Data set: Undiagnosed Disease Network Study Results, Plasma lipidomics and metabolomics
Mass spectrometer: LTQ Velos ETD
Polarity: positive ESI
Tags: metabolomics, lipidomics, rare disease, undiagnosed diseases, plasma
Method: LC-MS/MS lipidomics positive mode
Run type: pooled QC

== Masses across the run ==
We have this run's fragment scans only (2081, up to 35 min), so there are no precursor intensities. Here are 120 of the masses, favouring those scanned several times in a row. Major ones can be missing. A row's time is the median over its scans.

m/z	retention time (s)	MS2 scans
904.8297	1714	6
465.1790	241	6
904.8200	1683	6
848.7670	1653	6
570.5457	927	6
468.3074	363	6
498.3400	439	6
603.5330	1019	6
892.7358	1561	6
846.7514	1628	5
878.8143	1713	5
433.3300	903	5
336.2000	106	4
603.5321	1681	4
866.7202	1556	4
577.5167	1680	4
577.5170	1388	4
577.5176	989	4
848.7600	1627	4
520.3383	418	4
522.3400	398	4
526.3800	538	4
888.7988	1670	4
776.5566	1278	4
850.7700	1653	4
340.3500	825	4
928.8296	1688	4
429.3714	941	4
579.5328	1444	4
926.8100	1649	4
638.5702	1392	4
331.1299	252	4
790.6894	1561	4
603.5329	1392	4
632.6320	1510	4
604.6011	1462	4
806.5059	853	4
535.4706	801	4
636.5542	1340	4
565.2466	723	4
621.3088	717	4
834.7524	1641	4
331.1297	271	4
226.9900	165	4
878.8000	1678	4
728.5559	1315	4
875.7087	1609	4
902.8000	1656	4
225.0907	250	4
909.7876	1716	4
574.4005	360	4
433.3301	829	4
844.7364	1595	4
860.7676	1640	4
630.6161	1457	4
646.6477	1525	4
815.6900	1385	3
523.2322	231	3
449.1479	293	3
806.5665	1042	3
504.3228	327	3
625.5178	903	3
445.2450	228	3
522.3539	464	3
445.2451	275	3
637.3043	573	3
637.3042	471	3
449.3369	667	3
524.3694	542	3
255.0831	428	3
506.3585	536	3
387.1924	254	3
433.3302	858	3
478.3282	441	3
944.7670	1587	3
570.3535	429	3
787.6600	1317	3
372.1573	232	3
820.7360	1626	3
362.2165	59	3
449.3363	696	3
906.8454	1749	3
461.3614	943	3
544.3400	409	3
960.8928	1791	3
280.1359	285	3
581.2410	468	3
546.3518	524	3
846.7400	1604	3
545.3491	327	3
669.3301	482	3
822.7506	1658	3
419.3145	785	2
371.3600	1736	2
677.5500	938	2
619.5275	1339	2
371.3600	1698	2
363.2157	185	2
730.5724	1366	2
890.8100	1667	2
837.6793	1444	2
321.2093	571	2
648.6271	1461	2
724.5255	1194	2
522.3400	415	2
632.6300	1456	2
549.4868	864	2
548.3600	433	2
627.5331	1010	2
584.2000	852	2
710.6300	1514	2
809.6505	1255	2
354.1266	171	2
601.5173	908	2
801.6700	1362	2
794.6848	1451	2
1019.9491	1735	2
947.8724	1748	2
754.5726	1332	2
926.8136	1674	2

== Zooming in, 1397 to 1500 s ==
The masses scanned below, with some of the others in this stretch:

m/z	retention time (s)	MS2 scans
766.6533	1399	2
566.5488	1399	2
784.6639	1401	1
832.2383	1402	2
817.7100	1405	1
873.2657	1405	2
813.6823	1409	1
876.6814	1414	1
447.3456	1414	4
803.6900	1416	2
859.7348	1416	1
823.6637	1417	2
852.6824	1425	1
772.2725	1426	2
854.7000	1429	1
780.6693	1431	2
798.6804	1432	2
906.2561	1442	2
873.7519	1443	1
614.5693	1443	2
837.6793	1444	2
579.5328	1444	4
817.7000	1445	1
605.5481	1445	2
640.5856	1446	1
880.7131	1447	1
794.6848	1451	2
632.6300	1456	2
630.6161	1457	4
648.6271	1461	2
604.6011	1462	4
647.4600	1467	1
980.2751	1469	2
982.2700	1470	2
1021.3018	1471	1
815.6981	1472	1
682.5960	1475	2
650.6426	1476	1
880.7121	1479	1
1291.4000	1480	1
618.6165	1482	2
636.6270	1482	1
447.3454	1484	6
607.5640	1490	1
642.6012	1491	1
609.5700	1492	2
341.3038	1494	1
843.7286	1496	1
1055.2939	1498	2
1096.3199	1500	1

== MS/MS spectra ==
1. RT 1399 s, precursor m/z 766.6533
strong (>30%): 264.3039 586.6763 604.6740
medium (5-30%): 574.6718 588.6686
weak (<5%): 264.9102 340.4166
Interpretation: Composition C46H88NO7+; not identified further. This scan alone may not settle the call. Much of the strong signal is not assigned to this ion.

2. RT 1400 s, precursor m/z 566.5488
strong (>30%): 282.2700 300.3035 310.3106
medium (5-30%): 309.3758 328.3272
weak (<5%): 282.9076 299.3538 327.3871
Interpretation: Composition C36H72NO3+; not identified further. This scan alone may not settle the call. Much of the strong signal is not assigned to this ion.

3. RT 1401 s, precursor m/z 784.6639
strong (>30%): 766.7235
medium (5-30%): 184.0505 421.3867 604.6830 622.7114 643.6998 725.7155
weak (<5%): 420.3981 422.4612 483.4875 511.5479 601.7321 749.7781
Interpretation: Tentative composition C46H90NO8+. This scan alone may not settle the call. Much of the strong signal is not assigned to this ion.

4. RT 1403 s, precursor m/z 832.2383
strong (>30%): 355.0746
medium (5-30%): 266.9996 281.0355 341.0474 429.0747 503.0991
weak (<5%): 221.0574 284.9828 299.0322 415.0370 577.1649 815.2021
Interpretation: Likely siloxane background ion. This scan alone may not settle the call. (p = 0.93)

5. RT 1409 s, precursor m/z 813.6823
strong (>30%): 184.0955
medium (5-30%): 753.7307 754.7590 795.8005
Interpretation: Tentative composition C47H94N2O6P+. This scan alone may not settle the call.

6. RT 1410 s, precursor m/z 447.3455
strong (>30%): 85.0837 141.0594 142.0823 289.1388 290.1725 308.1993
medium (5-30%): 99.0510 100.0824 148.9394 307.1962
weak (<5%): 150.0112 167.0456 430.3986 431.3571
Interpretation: Tentative composition C28H47O4+. This scan alone may not settle the call. Much of the strong signal is not assigned to this ion.

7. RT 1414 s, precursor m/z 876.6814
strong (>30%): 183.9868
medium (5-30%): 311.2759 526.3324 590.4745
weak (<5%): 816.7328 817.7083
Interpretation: Tentative composition C52H95NO7P+. This scan alone may not settle the call.

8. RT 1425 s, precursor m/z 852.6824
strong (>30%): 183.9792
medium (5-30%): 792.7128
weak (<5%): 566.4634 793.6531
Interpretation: Likely the lipid PC O-42:4 (C50H94NO7P, [M+H]+). This scan alone may not settle the call. (p = 0.77)

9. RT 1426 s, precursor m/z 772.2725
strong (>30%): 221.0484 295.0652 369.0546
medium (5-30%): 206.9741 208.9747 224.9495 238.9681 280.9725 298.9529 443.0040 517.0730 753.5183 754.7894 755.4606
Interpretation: Likely siloxane background ion. This scan alone may not settle the call. (p = 0.93)

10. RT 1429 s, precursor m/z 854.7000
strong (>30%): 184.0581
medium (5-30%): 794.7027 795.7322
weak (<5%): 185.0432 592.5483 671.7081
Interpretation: Tentative composition C50H97NO7P+. This scan alone may not settle the call.

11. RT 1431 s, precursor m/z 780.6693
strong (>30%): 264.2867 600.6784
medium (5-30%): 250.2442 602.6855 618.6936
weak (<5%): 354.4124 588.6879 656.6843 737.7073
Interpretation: Composition C47H90NO7+; not identified further. This scan alone may not settle the call.

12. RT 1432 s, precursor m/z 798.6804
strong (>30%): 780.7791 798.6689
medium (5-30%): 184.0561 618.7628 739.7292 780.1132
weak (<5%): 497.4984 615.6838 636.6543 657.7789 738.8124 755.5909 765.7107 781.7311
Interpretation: Composition C47H92NO8+; not identified further. This scan alone may not settle the call.

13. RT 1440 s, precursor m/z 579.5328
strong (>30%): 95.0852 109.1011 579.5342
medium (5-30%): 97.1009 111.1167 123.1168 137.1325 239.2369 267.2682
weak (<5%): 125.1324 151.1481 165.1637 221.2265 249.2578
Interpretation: Tentative composition C37H71O4+.
Peaks:
  95.0852 C7H11+
  97.1009 C7H13+
  109.1011 C8H13+
  111.1167 C8H15+
  123.1168 C9H15+
  125.1324 C9H17+
  137.1325 C10H17+
  151.1481 C11H19+
  165.1637 C12H21+
  221.2265 C16H29+
  239.2369 C16H31O+
  249.2578 C18H33+
  267.2682 C18H35O+
  579.5342 C37H71O4+ precursor

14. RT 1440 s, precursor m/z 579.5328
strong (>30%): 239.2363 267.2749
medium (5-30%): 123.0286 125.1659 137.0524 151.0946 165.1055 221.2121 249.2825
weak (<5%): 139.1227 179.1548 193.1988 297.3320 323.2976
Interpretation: Tentative composition C37H71O4+.

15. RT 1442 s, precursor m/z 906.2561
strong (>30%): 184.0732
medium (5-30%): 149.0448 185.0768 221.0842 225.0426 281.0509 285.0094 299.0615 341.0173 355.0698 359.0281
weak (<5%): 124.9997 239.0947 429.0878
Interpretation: Likely siloxane background ion. (p = 0.95)

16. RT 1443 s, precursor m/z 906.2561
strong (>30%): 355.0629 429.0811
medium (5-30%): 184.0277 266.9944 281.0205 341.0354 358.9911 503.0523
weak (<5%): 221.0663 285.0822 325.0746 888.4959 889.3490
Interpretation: Likely siloxane background ion. This scan alone may not settle the call. (p = 0.93)

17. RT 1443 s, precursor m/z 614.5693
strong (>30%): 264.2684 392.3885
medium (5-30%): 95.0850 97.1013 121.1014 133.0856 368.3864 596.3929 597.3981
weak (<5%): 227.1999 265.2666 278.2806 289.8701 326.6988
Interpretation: Tentative composition C37H76NO5+. This scan alone may not settle the call. (p = 0.74).
Peaks:
  95.0850 C7H11+
  97.1013 C7H13+
  121.1014 C9H13+
  227.1999 C14H27O2+
  264.2684 C18H34N+

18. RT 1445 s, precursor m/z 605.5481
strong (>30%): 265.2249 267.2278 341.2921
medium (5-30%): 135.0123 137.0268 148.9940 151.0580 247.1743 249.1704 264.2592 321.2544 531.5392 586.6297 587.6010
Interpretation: Tentative composition C39H73O4+. This scan alone may not settle the call. Much of the strong signal is not assigned to this ion.

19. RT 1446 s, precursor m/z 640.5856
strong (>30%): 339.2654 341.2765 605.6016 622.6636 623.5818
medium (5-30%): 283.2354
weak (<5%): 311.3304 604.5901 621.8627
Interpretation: Tentative composition C39H78NO5+. Much of the strong signal is not assigned to this ion.

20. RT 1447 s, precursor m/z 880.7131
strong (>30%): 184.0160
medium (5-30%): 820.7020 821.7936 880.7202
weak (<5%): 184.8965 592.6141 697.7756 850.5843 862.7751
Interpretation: Tentative composition C52H99NO7P+. (p = 0.59).
Peaks:
  184.0160 C7H7NO3P+
  880.7202 C52H99NO7P+ precursor

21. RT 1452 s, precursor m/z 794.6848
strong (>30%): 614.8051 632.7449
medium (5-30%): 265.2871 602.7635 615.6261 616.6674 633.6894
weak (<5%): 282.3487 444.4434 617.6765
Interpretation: Composition C48H92NO7+; not identified further. This scan alone may not settle the call. Much of the strong signal is not assigned to this ion.

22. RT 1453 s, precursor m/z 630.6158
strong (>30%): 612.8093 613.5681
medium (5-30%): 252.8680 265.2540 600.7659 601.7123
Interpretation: Likely inorganic or metal-containing ion. (p = 0.65)

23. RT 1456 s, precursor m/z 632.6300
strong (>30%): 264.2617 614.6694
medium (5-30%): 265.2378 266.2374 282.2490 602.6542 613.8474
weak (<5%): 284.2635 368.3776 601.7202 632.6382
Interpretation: Composition C42H82NO2+; not identified further. This scan alone may not settle the call. Much of the strong signal is not assigned to this ion.

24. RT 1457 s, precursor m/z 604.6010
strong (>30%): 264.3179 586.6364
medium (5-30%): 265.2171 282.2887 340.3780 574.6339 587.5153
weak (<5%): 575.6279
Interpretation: Tentative composition C40H78NO2+. This scan alone may not settle the call. Much of the strong signal is not assigned to this ion.

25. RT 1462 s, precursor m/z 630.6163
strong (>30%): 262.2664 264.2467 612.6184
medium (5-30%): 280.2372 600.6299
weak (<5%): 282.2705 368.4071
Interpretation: Composition C42H80NO2+; not identified further. This scan alone may not settle the call. Much of the strong signal is not assigned to this ion.

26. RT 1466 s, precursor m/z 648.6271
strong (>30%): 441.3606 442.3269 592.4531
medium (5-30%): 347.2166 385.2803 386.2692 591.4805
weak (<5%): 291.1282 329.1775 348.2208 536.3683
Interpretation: Composition C42H82NO3+; not identified further. This scan alone may not settle the call.

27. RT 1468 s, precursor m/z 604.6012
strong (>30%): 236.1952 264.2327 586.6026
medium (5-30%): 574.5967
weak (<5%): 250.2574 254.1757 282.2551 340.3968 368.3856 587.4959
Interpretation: Composition C40H78NO2+; not identified further. This scan alone may not settle the call. Much of the strong signal is not assigned to this ion.

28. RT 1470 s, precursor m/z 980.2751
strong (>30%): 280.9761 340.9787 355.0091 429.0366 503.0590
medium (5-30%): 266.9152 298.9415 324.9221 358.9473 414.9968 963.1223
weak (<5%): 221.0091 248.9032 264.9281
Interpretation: Tentative composition C45H51NNaO22+. This scan alone may not settle the call. (p = 0.69)

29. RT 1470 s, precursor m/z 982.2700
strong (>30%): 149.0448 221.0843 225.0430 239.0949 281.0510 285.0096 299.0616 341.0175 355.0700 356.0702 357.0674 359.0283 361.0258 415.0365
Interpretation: Fragments with one fitting formula: 149.0448 C5H9O5+. No formula scored well. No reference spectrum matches.

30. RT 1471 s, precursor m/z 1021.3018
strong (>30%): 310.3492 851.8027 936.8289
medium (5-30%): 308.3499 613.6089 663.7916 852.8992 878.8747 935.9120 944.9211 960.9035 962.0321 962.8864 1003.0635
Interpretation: Tentative composition C47H54N2NaO22+. Another ion of the same compound would help confirm this. Much of the strong signal is not assigned to this ion.

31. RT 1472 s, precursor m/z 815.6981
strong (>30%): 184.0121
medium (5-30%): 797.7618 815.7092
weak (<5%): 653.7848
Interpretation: Tentative composition C47H96N2O6P+.

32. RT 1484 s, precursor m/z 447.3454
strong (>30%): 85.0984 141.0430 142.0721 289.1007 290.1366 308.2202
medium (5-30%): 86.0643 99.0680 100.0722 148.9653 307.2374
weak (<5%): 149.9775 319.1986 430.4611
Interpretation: Tentative composition C28H47O4+. This scan alone may not settle the call. Much of the strong signal is not assigned to this ion.

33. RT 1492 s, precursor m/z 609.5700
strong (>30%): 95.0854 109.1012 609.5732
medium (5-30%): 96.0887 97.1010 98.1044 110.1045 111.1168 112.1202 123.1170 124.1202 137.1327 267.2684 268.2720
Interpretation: Tentative composition C39H75O4+. What was isolated is the M+2 isotope of that ion. (p = 0.73)

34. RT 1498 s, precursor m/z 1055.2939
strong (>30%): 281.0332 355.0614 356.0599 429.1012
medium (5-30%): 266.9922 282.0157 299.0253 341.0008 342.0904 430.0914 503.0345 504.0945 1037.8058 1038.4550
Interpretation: Likely siloxane background ion. This scan alone may not settle the call. (p = 0.93)

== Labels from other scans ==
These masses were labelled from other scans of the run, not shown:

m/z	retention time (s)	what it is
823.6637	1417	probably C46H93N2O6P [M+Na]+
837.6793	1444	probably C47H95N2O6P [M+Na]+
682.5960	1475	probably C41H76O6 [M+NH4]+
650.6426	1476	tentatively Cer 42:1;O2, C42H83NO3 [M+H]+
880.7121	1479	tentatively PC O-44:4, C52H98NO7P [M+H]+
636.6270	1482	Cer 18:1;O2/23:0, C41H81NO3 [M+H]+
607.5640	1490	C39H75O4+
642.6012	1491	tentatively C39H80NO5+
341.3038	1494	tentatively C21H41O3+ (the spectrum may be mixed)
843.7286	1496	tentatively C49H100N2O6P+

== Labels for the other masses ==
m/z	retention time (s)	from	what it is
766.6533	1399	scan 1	probably C46H88NO7+ (the spectrum may be mixed)
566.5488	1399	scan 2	probably C36H72NO3+ (the spectrum may be mixed)
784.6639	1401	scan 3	tentatively C46H90NO8+ (the spectrum may be mixed)
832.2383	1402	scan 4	probably a siloxane background ion
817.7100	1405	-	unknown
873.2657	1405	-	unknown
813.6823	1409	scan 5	tentatively C47H94N2O6P+
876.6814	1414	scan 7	tentatively C52H95NO7P+
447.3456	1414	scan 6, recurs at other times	tentatively C28H47O4+ (the spectrum may be mixed) (perhaps background, or a peak's tail)
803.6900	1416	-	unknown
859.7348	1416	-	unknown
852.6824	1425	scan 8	likely PC O-42:4, C50H94NO7P [M+H]+
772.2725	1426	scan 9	probably a siloxane background ion
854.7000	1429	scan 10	tentatively C50H97NO7P+
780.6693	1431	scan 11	probably C47H90NO7+
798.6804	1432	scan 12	probably C47H92NO8+
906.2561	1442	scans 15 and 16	probably a siloxane background ion
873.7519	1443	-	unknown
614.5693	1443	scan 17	tentatively C37H76NO5+
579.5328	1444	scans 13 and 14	tentatively C37H71O4+
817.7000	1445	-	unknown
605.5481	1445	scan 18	tentatively C39H73O4+ (the spectrum may be mixed)
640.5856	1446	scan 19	tentatively C39H78NO5+ (the spectrum may be mixed)
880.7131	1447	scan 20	tentatively C52H99NO7P+
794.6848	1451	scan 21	probably C48H92NO7+ (the spectrum may be mixed)
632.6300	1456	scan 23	probably C42H82NO2+ (the spectrum may be mixed)
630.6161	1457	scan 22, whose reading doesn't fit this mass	unknown
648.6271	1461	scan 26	probably C42H82NO3+
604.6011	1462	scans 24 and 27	tentatively C40H78NO2+ (the spectrum may be mixed)
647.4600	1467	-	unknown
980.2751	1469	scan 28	tentatively C45H51NNaO22+
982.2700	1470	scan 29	unknown
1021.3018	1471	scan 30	tentatively C47H54N2NaO22+ (the spectrum may be mixed)
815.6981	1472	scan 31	tentatively C47H96N2O6P+
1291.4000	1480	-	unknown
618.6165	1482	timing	probably [M+H-H2O]+ of the molecule that gives 636.6270 (Cer 18:1;O2/23:0)
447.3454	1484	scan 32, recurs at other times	tentatively C28H47O4+ (the spectrum may be mixed) (perhaps background, or a peak's tail)
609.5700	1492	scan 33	perhaps an isotope peak of C39H75O4+
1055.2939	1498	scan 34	probably a siloxane background ion
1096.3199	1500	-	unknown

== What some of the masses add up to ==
- At 1482 s, 2 masses probably come from one molecule, Cer 18:1;O2/23:0 (C41H81NO3): 636.6270 [M+H]+ and 618.6165 [M+H-H2O]+.